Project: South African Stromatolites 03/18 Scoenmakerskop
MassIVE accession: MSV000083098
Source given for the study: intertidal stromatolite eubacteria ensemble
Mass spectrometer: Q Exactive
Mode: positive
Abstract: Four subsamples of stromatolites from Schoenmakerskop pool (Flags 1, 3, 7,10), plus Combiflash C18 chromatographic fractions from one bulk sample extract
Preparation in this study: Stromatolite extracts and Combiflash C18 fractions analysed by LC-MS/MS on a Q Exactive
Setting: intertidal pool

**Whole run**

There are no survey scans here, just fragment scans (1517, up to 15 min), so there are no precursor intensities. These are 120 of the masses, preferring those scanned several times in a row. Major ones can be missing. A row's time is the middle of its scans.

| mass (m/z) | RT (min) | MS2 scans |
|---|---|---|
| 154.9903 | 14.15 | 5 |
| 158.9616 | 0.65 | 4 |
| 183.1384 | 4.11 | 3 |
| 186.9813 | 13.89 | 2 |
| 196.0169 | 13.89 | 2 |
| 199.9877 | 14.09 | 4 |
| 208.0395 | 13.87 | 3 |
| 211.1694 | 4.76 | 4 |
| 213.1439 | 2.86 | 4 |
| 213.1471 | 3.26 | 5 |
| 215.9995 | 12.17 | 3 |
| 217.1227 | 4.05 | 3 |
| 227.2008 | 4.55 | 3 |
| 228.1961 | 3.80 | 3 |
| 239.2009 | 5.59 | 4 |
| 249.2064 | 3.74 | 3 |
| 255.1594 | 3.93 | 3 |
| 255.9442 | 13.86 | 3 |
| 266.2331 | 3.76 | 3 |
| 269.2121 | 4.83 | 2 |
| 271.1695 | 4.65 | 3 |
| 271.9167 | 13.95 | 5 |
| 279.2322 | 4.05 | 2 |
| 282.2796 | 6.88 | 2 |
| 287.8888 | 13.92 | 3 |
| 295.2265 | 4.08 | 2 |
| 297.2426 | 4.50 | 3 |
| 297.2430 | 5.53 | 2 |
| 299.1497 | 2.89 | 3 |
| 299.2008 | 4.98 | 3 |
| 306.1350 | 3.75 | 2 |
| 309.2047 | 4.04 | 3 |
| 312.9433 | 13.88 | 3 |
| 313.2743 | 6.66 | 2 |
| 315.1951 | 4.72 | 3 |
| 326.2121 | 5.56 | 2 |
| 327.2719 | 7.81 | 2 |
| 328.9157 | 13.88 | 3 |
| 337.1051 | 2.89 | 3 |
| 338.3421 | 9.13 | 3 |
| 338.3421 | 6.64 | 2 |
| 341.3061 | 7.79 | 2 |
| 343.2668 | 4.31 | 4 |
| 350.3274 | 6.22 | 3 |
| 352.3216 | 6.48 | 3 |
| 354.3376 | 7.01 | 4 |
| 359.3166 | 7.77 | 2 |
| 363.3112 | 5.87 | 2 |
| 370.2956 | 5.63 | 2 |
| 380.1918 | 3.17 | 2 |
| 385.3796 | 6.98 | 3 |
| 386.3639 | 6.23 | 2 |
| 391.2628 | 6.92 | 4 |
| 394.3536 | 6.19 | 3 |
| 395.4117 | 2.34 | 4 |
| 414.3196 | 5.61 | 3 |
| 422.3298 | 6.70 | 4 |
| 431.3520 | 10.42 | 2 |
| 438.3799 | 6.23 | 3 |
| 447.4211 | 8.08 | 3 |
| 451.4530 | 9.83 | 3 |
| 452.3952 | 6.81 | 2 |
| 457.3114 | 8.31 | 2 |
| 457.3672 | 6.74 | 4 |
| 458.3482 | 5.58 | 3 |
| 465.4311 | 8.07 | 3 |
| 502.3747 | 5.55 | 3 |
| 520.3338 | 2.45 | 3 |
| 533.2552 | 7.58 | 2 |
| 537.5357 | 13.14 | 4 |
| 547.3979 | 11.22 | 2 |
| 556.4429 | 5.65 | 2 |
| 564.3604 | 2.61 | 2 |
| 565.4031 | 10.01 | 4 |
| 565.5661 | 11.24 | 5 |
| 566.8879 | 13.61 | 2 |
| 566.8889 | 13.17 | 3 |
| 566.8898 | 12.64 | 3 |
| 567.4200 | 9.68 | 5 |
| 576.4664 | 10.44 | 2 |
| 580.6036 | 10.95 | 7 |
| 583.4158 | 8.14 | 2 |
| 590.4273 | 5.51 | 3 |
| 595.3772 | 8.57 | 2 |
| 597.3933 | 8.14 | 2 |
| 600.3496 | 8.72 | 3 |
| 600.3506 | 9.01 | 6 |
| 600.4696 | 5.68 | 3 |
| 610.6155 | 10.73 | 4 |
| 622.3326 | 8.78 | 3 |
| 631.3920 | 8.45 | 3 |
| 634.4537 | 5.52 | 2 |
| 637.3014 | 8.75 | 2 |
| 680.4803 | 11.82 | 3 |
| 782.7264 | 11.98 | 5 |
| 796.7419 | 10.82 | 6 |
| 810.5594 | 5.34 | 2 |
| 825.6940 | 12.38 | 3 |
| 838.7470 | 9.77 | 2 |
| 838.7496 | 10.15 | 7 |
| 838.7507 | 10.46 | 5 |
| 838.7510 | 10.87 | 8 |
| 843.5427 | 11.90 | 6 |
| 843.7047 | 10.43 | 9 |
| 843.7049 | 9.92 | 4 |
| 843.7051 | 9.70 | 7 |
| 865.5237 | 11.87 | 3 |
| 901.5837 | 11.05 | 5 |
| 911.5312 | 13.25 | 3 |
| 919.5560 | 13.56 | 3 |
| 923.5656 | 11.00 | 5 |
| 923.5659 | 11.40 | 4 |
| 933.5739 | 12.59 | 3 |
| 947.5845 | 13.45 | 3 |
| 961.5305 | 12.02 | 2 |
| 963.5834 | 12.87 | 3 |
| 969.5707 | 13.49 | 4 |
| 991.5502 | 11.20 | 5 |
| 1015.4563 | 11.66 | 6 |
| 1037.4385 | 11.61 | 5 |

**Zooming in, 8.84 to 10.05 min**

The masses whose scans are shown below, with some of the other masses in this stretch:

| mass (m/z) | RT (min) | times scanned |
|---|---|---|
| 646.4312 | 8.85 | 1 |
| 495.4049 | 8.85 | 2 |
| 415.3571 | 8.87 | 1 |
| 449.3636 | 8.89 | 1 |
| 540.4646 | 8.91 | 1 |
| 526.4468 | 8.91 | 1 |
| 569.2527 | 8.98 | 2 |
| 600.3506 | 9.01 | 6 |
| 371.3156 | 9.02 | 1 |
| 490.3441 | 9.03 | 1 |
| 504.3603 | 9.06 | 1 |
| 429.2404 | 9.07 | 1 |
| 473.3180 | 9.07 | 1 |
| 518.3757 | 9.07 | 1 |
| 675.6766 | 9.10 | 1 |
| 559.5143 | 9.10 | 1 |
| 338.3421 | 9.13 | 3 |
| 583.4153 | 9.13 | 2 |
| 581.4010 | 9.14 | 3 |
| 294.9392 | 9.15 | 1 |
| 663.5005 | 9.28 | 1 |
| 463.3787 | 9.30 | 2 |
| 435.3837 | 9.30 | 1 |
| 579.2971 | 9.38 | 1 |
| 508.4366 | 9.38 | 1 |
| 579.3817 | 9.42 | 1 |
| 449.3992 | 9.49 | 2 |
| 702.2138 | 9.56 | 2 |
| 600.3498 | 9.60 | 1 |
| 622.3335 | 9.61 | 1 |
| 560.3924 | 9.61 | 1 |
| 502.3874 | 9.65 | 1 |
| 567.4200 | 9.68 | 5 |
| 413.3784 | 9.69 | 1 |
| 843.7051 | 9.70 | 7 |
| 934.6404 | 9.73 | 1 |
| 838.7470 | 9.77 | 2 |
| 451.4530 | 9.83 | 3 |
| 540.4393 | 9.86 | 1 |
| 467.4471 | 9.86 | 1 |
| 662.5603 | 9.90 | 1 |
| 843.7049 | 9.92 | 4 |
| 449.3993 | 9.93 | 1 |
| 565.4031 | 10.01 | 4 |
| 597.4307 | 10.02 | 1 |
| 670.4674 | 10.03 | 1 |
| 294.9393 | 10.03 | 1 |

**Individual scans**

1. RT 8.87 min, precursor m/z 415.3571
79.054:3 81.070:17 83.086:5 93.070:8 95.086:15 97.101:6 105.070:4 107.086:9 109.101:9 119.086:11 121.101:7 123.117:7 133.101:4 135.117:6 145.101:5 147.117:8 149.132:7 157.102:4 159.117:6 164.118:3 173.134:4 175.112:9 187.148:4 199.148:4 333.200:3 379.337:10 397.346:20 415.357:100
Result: Ion C28H47O2+, likely [M+H]+ of C28H46O2; structure open. (p = 0.82). Class: Steroids and steroid derivatives.
Structure candidates for C28H46O2 [M+H]+, most likely first: 7-Ketocampesterol, CC(C)C(C)CCC(C)C1CCC2C3C(=O)C=C4CC(O)CCC4(C)C3CCC12C (12%); CC(C)C(C)CCC(C)C1CCC2C3C(C=O)=C4CC(O)CCC4(C)C3CCC12C (10%); 5a-Campestan-3,6-dion, CC(C)C(C)CCC(C)C1CCC2C3CC(=O)C4CC(=O)CCC4(C)C3CCC12C (4%); CCC(CCCC1CCC2C3C(=O)C=C4CC(O)CCC4(C)C3CCC12C)C(C)C (4%); CC(CCCC(C)(C)C)C1CCC2C3C(=O)C=C4CC(O)CCC4(C)C3CCC12C (3%); something else (67%)
Annotated peaks: m/z 79.054 C6H7+; m/z 81.070 C6H9+; m/z 83.086 C6H11+; m/z 93.070 C7H9+; m/z 95.086 C7H11+; m/z 97.101 C7H13+; m/z 105.070 C8H9+; m/z 107.086 C8H11+; m/z 109.101 C8H13+; m/z 119.086 C9H11+; m/z 121.101 C9H13+; m/z 123.117 C9H15+; m/z 133.101 C10H13+; m/z 135.117 C10H15+; m/z 145.101 C11H13+; m/z 147.117 C11H15+; m/z 149.132 C11H17+; m/z 157.102 C12H13+; m/z 159.117 C12H15+; m/z 173.134 C13H17+; m/z 175.112 C12H15O+; m/z 187.148 C14H19+; m/z 199.148 C15H19+; m/z 379.337 C28H43+; m/z 397.346 C28H45O+; m/z 415.357 precursor

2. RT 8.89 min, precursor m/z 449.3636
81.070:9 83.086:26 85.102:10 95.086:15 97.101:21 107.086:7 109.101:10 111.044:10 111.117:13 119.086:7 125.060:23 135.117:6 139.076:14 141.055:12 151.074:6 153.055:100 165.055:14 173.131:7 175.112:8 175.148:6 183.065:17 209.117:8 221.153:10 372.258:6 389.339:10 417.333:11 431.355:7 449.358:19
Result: Tentative composition C28H49O4+. (p = 0.86).
Annotated peaks: m/z 81.070 C6H9+; m/z 83.086 C6H11+; m/z 85.102 C6H13+; m/z 95.086 C7H11+; m/z 97.101 C7H13+; m/z 107.086 C8H11+; m/z 109.101 C8H13+; m/z 111.044 C6H7O2+; m/z 111.117 C8H15+; m/z 119.086 C9H11+; m/z 125.060 C7H9O2+; m/z 135.117 C10H15+; m/z 139.076 C8H11O2+; m/z 141.055 C7H9O3+; m/z 153.055 C8H9O3+; m/z 165.055 C9H9O3+; m/z 175.112 C12H15O+; m/z 175.148 C13H19+; m/z 183.065 C9H11O4+; m/z 209.117 C12H17O3+; m/z 221.153 C14H21O2+; m/z 449.358 precursor

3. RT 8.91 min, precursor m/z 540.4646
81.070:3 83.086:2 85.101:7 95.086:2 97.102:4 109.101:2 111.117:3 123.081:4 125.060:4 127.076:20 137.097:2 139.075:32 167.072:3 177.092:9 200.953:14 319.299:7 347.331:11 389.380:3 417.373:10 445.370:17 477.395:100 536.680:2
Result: Fragments with one fitting formula: 127.076 C7H11O2+, 85.101 C6H13+. Ranked ion formulas (unconfirmed): C32H62NO5+ 0.44. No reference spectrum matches.

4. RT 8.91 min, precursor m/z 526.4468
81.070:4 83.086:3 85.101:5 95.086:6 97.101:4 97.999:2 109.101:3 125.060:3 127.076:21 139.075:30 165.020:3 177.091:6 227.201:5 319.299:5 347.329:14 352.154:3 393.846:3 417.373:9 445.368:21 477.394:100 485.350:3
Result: Ion C31H60NO5+, likely [M+NH4]+ of C31H56O5; structure open. (p = 0.98).
Annotated peaks: m/z 85.101 C6H13+; m/z 95.086 C7H11+; m/z 97.101 C7H13+; m/z 127.076 C7H11O2+; m/z 139.075 C8H11O2+; m/z 177.091 C11H13O2+; m/z 227.201 C14H27O2+; m/z 319.299 C22H39O+; m/z 417.373 C28H49O2+; m/z 445.368 C29H49O3+; m/z 477.394 C30H53O4+

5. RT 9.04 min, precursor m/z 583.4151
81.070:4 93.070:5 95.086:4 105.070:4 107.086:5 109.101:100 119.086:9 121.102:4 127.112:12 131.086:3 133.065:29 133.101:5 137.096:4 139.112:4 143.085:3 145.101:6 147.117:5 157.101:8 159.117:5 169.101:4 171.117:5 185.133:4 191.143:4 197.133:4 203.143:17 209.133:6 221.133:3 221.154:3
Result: Composition C40H55O3+; not identified further. (p = 1.00). Class: Prenol lipids.
Annotated peaks: m/z 93.070 C7H9+; m/z 95.086 C7H11+; m/z 105.070 C8H9+; m/z 107.086 C8H11+; m/z 109.101 C8H13+; m/z 119.086 C9H11+; m/z 127.112 C8H15O+; m/z 133.065 C9H9O+; m/z 133.101 C10H13+; m/z 145.101 C11H13+; m/z 147.117 C11H15+; m/z 157.101 C12H13+; m/z 159.117 C12H15+; m/z 171.117 C13H15+; m/z 197.133 C15H17+; m/z 203.143 C14H19O+; m/z 209.133 C16H17+

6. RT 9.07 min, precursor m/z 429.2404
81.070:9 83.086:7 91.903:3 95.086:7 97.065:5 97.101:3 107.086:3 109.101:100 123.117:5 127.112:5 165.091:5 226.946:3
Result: Ranked ion formulas (unconfirmed): C22H38O6P+ 0.62; C24H33N2O5+ 0.16; C27H34NaO3+ 0.14. Top candidate: [M+H]+ of C22H37O6P. If C22H38O6P+: assigned product ions: 165.091 C10H13O2+, 127.112 C8H15O+, 123.117 C9H15+, 109.101 C8H13+, 97.065 C6H9O+, 95.086 C7H11+, 83.086 C6H11+, 81.070 C6H9+. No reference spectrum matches.

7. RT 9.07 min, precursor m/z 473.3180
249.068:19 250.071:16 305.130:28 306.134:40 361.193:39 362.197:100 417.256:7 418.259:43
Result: Composition C29H46O3P+; not identified further. This scan alone may not settle the call. Much of the strong signal is not assigned to this ion.

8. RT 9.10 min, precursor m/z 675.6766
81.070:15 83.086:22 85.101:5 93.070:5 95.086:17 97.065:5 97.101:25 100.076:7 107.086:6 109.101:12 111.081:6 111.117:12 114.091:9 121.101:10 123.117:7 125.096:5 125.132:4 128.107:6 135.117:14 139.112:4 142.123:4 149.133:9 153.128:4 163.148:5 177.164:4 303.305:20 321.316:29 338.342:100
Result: Composition C44H87N2O2+; not identified further. (p = 0.99). Class: Fatty Acyls.
Annotated peaks: m/z 81.070 C6H9+; m/z 83.086 C6H11+; m/z 85.101 C6H13+; m/z 93.070 C7H9+; m/z 95.086 C7H11+; m/z 97.065 C6H9O+; m/z 97.101 C7H13+; m/z 100.076 C5H10NO+; m/z 107.086 C8H11+; m/z 109.101 C8H13+; m/z 111.081 C7H11O+; m/z 111.117 C8H15+; m/z 114.091 C6H12NO+; m/z 121.101 C9H13+; m/z 123.117 C9H15+; m/z 125.096 C8H13O+; m/z 125.132 C9H17+; m/z 128.107 C7H14NO+; m/z 135.117 C10H15+; m/z 149.133 C11H17+; m/z 163.148 C12H19+; m/z 303.305 C22H39+; m/z 321.316 C22H41O+; m/z 338.342 C22H44NO+

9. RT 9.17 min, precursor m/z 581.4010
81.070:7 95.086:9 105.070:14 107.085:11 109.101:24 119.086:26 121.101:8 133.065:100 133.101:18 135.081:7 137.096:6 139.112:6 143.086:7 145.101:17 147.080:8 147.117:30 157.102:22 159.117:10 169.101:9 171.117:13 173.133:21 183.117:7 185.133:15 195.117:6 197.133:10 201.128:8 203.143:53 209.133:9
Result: Ion C40H53O3+, likely [M+H]+ of C40H52O3; structure open. (p = 0.96). Class: Prenol lipids.
Structure candidates for C40H52O3 [M+H]+, most likely first: Phoenicoxanthin, CC(C=CC=C(C)C=CC1=C(C)C(=O)CCC1(C)C)=CC=CC=C(C)C=CC=C(C)C=CC1=C(C)C(=O)C(O)CC1(C)C (15%); something else (85%)
Annotated peaks: m/z 81.070 C6H9+; m/z 95.086 C7H11+; m/z 105.070 C8H9+; m/z 107.085 C8H11+; m/z 109.101 C8H13+; m/z 119.086 C9H11+; m/z 121.101 C9H13+; m/z 133.065 C9H9O+; m/z 133.101 C10H13+; m/z 135.081 C9H11O+; m/z 137.096 C9H13O+; m/z 139.112 C9H15O+; m/z 143.086 C11H11+; m/z 145.101 C11H13+; m/z 147.080 C10H11O+; m/z 147.117 C11H15+; m/z 157.102 C12H13+; m/z 159.117 C12H15+; m/z 169.101 C13H13+; m/z 171.117 C13H15+; m/z 173.133 C13H17+; m/z 183.117 C14H15+; m/z 185.133 C14H17+; m/z 195.117 C15H15+; m/z 197.133 C15H17+; m/z 201.128 C14H17O+; m/z 203.143 C14H19O+; m/z 209.133 C16H17+

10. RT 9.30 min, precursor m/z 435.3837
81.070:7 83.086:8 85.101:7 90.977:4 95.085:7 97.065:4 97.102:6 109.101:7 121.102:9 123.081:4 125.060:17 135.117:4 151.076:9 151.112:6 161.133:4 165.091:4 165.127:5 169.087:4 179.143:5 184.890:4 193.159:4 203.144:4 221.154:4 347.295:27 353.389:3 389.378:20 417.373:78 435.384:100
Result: Best formula C28H50O3 as [M+H]+; not identified further.
Annotated peaks: m/z 81.070 C6H9+; m/z 83.086 C6H11+; m/z 85.101 C6H13+; m/z 95.085 C7H11+; m/z 97.065 C6H9O+; m/z 97.102 C7H13+; m/z 109.101 C8H13+; m/z 121.102 C9H13+; m/z 123.081 C8H11O+; m/z 125.060 C7H9O2+; m/z 135.117 C10H15+; m/z 151.076 C9H11O2+; m/z 151.112 C10H15O+; m/z 161.133 C12H17+; m/z 165.091 C10H13O2+; m/z 165.127 C11H17O+; m/z 169.087 C9H13O3+; m/z 179.143 C12H19O+; m/z 193.159 C13H21O+; m/z 203.144 C14H19O+; m/z 221.154 C14H21O2+; m/z 347.295 C23H39O2+; m/z 389.378 C27H49O+; m/z 417.373 C28H49O2+; m/z 435.384 precursor

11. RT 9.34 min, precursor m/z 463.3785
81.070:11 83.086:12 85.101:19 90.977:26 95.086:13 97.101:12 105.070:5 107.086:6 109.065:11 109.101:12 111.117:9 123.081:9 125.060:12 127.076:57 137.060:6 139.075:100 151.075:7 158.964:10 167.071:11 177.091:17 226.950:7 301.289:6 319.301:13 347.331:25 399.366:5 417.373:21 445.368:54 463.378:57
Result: Composition C29H51O4+; not identified further. (p = 0.99).
Annotated peaks: m/z 81.070 C6H9+; m/z 83.086 C6H11+; m/z 85.101 C6H13+; m/z 95.086 C7H11+; m/z 97.101 C7H13+; m/z 105.070 C8H9+; m/z 107.086 C8H11+; m/z 109.065 C7H9O+; m/z 109.101 C8H13+; m/z 111.117 C8H15+; m/z 123.081 C8H11O+; m/z 125.060 C7H9O2+; m/z 127.076 C7H11O2+; m/z 137.060 C8H9O2+; m/z 139.075 C8H11O2+; m/z 151.075 C9H11O2+; m/z 167.071 C9H11O3+; m/z 177.091 C11H13O2+; m/z 301.289 C22H37+; m/z 319.301 C22H39O+; m/z 347.331 C24H43O+; m/z 417.373 C28H49O2+; m/z 445.368 C29H49O3+; m/z 463.378 precursor

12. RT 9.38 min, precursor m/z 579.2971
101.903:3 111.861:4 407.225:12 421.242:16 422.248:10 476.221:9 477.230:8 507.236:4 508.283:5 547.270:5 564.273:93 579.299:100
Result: Ion C35H39N4O4+, likely [M+H]+ of C35H38N4O4; structure open. (p = 0.94). Class: Tetrapyrroles and derivatives.
Structure candidates for C35H38N4O4 [M+H]+, most likely first: CCC1=C(C)C2=NC1=CC1=C(C)C3=C(O)CC(=C4NC(=C(C)C5=NC(=C2)C(C(C)=O)=C5C)C(C)C4CCC(=O)OC)C3=N1 (13%); CCC(O)=C1C2=NC(=C1C)C=C1NC(=C3CC(=O)C4=C(C)C(=CC5=NC(=C2)C(C)=C5CC)N=C34)C(CCC(=O)OC)C1C (6%); something else (81%)
Annotated peaks: m/z 421.242 C30H31NO+•; m/z 422.248 C30H32NO+; m/z 477.230 C30H29N4O2+; m/z 547.270 C34H35N4O3+; m/z 564.273 C34H36N4O4+•; m/z 579.299 precursor

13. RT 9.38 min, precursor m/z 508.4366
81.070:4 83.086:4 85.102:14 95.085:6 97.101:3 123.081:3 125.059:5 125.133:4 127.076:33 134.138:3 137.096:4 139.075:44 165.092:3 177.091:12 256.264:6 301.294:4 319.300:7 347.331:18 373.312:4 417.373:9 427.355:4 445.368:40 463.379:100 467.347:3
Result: Tentative composition C31H58NO4+. (p = 0.83).
Annotated peaks: m/z 81.070 C6H9+; m/z 85.102 C6H13+; m/z 95.085 C7H11+; m/z 125.059 C7H9O2+; m/z 127.076 C7H11O2+; m/z 139.075 C8H11O2+; m/z 177.091 C11H13O2+; m/z 256.264 C16H34NO+; m/z 319.300 C22H39O+; m/z 347.331 C24H43O+; m/z 417.373 C28H49O2+; m/z 445.368 C29H49O3+; m/z 463.379 C29H51O4+

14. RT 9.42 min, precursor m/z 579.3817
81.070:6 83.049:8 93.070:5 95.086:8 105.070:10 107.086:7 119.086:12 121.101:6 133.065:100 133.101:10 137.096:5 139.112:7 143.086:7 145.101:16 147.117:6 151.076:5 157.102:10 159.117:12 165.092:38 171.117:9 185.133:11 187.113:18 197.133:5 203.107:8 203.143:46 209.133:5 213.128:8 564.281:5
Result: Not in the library, but it fragments like Canthaxanthin (Euglenanone) (CC(C=CC=C(C)C=CC1=C(C)C(=O)CCC1(C)C)=CC=CC=C(C)C=CC=C(C)C=CC1=C(C)C(=O)CCC1(C)C) offset by +13.9793 = +O -H2. 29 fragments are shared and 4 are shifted. Formula C40H50O3, [M+H]+. Probably CH2 oxidized to a carbonyl; the site is not known. The link is tentative.
Annotated peaks: m/z 81.070 C6H9+; m/z 83.049 C5H7O+; m/z 93.070 C7H9+; m/z 95.086 C7H11+; m/z 105.070 C8H9+; m/z 107.086 C8H11+; m/z 119.086 C9H11+; m/z 121.101 C9H13+; m/z 133.065 C9H9O+; m/z 133.101 C10H13+; m/z 137.096 C9H13O+; m/z 139.112 C9H15O+; m/z 143.086 C11H11+; m/z 145.101 C11H13+; m/z 147.117 C11H15+; m/z 151.076 C9H11O2+; m/z 157.102 C12H13+; m/z 159.117 C12H15+; m/z 171.117 C13H15+; m/z 185.133 C14H17+; m/z 187.113 C13H15O+; m/z 197.133 C15H17+; m/z 203.143 C14H19O+; m/z 209.133 C16H17+; m/z 213.128 C15H17O+

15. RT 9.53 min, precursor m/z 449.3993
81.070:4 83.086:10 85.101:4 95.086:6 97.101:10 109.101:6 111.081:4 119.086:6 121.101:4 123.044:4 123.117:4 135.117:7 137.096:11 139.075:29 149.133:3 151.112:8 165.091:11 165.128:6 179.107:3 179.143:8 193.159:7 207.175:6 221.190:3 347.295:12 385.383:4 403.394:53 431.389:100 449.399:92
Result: Composition C29H53O3+; not identified further. (p = 0.91).
Annotated peaks: m/z 81.070 C6H9+; m/z 83.086 C6H11+; m/z 95.086 C7H11+; m/z 97.101 C7H13+; m/z 109.101 C8H13+; m/z 111.081 C7H11O+; m/z 119.086 C9H11+; m/z 123.117 C9H15+; m/z 135.117 C10H15+; m/z 137.096 C9H13O+; m/z 139.075 C8H11O2+; m/z 151.112 C10H15O+; m/z 165.091 C10H13O2+; m/z 165.128 C11H17O+; m/z 179.143 C12H19O+; m/z 193.159 C13H21O+; m/z 207.175 C14H23O+; m/z 347.295 C23H39O2+; m/z 385.383 C28H49+; m/z 403.394 C28H51O+; m/z 431.389 C29H51O2+; m/z 449.399 precursor

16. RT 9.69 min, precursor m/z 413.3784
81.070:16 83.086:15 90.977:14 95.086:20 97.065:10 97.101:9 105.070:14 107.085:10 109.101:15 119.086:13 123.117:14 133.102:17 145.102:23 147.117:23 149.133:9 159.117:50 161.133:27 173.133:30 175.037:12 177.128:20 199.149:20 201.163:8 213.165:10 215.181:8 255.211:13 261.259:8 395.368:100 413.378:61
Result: Composition C29H49O+; not identified further. (p = 1.00). Class: Steroids and steroid derivatives.
Annotated peaks: m/z 81.070 C6H9+; m/z 83.086 C6H11+; m/z 95.086 C7H11+; m/z 97.065 C6H9O+; m/z 97.101 C7H13+; m/z 105.070 C8H9+; m/z 107.085 C8H11+; m/z 109.101 C8H13+; m/z 119.086 C9H11+; m/z 123.117 C9H15+; m/z 133.102 C10H13+; m/z 145.102 C11H13+; m/z 147.117 C11H15+; m/z 149.133 C11H17+; m/z 159.117 C12H15+; m/z 161.133 C12H17+; m/z 173.133 C13H17+; m/z 177.128 C12H17O+; m/z 199.149 C15H19+; m/z 201.163 C15H21+; m/z 213.165 C16H21+; m/z 215.181 C16H23+; m/z 255.211 C19H27+; m/z 261.259 C19H33+; m/z 395.368 C29H47+; m/z 413.378 precursor

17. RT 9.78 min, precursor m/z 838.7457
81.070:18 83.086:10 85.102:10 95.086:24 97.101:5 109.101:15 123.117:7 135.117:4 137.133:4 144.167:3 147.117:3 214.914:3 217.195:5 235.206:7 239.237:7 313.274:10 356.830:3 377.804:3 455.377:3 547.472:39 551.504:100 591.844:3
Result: Tentative composition C51H100NO7+.
Annotated peaks: m/z 81.070 C6H9+; m/z 83.086 C6H11+; m/z 85.102 C6H13+; m/z 95.086 C7H11+; m/z 97.101 C7H13+; m/z 109.101 C8H13+; m/z 123.117 C9H15+; m/z 217.195 C16H25+; m/z 235.206 C16H27O+; m/z 239.237 C16H31O+; m/z 313.274 C19H37O3+; m/z 551.504 C35H67O4+

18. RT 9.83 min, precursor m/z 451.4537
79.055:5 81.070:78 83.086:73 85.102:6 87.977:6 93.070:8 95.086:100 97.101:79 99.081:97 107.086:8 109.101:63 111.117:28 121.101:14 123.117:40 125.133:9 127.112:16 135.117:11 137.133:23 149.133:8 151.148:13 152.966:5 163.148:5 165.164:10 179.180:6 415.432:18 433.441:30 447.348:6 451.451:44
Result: Composition C30H59O2+; not identified further. (p = 0.99).
Structure candidates for C30H58O2 [M+H]+, most likely first: CCCCCC(=O)CCCCCCCCCCCCCCCCCCC(=O)CCCCC (in silico) (6%); something else (94%)
Annotated peaks: m/z 79.055 C6H7+; m/z 81.070 C6H9+; m/z 83.086 C6H11+; m/z 85.102 C6H13+; m/z 93.070 C7H9+; m/z 95.086 C7H11+; m/z 97.101 C7H13+; m/z 99.081 C6H11O+; m/z 107.086 C8H11+; m/z 109.101 C8H13+; m/z 111.117 C8H15+; m/z 121.101 C9H13+; m/z 123.117 C9H15+; m/z 125.133 C9H17+; m/z 127.112 C8H15O+; m/z 135.117 C10H15+; m/z 137.133 C10H17+; m/z 149.133 C11H17+; m/z 151.148 C11H19+; m/z 163.148 C12H19+; m/z 165.164 C12H21+; m/z 179.180 C13H23+; m/z 415.432 C30H55+; m/z 433.441 C30H57O+; m/z 451.451 precursor

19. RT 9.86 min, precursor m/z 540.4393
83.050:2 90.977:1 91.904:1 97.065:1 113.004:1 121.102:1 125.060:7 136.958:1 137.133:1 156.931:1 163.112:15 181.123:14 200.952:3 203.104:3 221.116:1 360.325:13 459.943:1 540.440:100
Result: Fragments with one fitting formula: 163.112 C11H15O+, 137.133 C10H17+, 125.060 C7H9O2+, 121.102 C9H13+, 97.065 C6H9O+, 83.050 C5H7O+. Formula: undetermined. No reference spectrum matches.

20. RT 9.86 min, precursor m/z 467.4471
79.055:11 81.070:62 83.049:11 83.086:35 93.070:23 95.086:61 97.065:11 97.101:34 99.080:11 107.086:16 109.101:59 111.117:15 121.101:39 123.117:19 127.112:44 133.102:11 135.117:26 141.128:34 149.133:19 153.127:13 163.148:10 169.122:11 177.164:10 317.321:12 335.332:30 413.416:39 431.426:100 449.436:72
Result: Ion C30H59O3+, likely [M+H]+ of C30H58O3; structure open. (p = 0.78). Class: Fatty Acyls.
Annotated peaks: m/z 79.055 C6H7+; m/z 81.070 C6H9+; m/z 83.049 C5H7O+; m/z 83.086 C6H11+; m/z 93.070 C7H9+; m/z 95.086 C7H11+; m/z 97.065 C6H9O+; m/z 97.101 C7H13+; m/z 99.080 C6H11O+; m/z 107.086 C8H11+; m/z 109.101 C8H13+; m/z 111.117 C8H15+; m/z 121.101 C9H13+; m/z 123.117 C9H15+; m/z 127.112 C8H15O+; m/z 133.102 C10H13+; m/z 135.117 C10H15+; m/z 141.128 C9H17O+; m/z 149.133 C11H17+; m/z 153.127 C10H17O+; m/z 163.148 C12H19+; m/z 169.122 C10H17O2+; m/z 177.164 C13H21+; m/z 335.332 C23H43O+; m/z 413.416 C30H53+; m/z 431.426 C30H55O+; m/z 449.436 C30H57O2+

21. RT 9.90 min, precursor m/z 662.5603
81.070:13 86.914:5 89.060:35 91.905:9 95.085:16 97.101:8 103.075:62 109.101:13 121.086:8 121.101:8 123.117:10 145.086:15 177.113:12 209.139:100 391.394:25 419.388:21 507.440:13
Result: Ranked ion formulas (unconfirmed): C36H77N3O5P+ 0.52. If C36H77N3O5P+: assigned ions: 391.394 C27H51O+, 123.117 C9H15+, 121.101 C9H13+, 109.101 C8H13+, 103.075 C5H11O2+, 97.101 C7H13+, 95.085 C7H11+, 81.070 C6H9+. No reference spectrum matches.

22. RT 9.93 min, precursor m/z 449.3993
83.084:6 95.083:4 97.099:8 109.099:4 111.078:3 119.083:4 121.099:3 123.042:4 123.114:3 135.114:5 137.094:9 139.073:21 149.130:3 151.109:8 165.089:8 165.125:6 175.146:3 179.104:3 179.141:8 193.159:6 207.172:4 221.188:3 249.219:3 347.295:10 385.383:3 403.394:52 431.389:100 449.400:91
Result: Neutral losses: H2O to 431.389, CH2O2 to 403.394. Ranked ion formulas (unconfirmed): C29H53O3+ 0.94. Top candidate: [M+H]+ of C29H52O3. If C29H53O3+: assigned product ions: 431.389 C29H51O2+, 403.394 C28H51O+, 347.295 C23H39O2+, 193.159 C13H21O+. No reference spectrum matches.

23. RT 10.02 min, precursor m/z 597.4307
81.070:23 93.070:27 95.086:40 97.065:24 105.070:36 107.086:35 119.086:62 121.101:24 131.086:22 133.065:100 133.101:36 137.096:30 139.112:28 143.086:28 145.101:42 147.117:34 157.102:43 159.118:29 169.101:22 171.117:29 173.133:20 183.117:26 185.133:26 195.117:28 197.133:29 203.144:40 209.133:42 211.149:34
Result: Tentative composition C41H57O3+. (p = 0.56).
Structure candidates for C41H56O3 [M+H]+, most likely first: COC(C)(C)C(O)C=CC(C)=CC=CC(C)=CC=CC(C)=CC=CC=C(C)C=CC=C(C)C=CC1=C(C)C(=O)CCC1(C)C (in silico) (6%); 2'-methoxy-1'-hydroxy-beta,psi-caroten-4-one, COC(C=CC(C)=CC=CC(C)=CC=CC(C)=CC=CC=C(C)C=CC=C(C)C=CC1=C(C)C(=O)CCC1(C)C)C(C)(C)O (5%); something else (89%)
Annotated peaks: m/z 81.070 C6H9+; m/z 93.070 C7H9+; m/z 95.086 C7H11+; m/z 97.065 C6H9O+; m/z 105.070 C8H9+; m/z 107.086 C8H11+; m/z 119.086 C9H11+; m/z 121.101 C9H13+; m/z 131.086 C10H11+; m/z 133.065 C9H9O+; m/z 133.101 C10H13+; m/z 137.096 C9H13O+; m/z 139.112 C9H15O+; m/z 143.086 C11H11+; m/z 145.101 C11H13+; m/z 147.117 C11H15+; m/z 157.102 C12H13+; m/z 159.118 C12H15+; m/z 169.101 C13H13+; m/z 171.117 C13H15+; m/z 173.133 C13H17+; m/z 183.117 C14H15+; m/z 185.133 C14H17+; m/z 195.117 C15H15+; m/z 197.133 C15H17+; m/z 203.144 C14H19O+; m/z 209.133 C16H17+; m/z 211.149 C16H19+

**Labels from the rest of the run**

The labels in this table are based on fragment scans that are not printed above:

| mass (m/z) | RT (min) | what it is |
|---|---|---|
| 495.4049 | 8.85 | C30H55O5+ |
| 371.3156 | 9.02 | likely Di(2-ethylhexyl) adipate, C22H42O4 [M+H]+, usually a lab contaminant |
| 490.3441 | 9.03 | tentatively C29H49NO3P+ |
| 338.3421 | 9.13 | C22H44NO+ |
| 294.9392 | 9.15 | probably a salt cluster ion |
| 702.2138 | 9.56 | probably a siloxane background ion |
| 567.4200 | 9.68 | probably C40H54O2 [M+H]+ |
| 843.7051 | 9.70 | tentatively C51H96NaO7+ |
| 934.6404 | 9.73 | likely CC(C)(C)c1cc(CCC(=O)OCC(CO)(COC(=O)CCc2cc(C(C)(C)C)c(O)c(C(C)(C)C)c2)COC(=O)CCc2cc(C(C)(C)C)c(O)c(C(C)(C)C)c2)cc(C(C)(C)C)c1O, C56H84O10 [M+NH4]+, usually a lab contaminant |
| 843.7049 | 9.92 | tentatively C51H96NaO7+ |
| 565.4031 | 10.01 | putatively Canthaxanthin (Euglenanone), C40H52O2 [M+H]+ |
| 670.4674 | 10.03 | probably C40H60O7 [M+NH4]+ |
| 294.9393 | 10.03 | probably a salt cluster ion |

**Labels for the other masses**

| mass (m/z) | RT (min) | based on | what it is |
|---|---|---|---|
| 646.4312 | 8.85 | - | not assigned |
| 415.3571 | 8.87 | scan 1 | probably C28H46O2 [M+H]+ |
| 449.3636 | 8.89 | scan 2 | tentatively C28H49O4+ |
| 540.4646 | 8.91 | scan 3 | not assigned |
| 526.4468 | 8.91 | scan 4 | probably C31H56O5 [M+NH4]+ |
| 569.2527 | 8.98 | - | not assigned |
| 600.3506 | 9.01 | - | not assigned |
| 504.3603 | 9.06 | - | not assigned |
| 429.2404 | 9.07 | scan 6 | not assigned |
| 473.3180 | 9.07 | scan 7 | probably C29H46O3P+ (the spectrum may be mixed) |
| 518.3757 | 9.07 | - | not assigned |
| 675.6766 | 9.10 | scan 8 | C44H87N2O2+ |
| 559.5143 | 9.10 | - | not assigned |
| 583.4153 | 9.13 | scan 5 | C40H55O3+ |
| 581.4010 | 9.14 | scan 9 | probably C40H52O3 [M+H]+ |
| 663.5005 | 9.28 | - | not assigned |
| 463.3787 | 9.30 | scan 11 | C29H51O4+ |
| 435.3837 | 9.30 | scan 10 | probably C28H50O3 [M+H]+ |
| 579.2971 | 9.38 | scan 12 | probably C35H38N4O4 [M+H]+ |
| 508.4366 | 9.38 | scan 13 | tentatively C31H58NO4+ |
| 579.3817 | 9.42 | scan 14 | probably C40H50O3 [M+H]+ |
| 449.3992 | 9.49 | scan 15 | C29H53O3+ |
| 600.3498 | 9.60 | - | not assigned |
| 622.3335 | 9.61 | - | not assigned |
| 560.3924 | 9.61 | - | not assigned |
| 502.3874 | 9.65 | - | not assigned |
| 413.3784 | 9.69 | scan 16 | C29H49O+ |
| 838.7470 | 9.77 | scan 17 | tentatively C51H100NO7+ |
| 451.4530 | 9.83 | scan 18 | C30H59O2+ |
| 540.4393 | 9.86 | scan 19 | not assigned |
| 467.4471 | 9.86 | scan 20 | probably C30H58O3 [M+H]+ |
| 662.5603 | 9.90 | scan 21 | not assigned |
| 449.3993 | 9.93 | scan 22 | not assigned |
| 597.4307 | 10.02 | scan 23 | tentatively C41H57O3+ |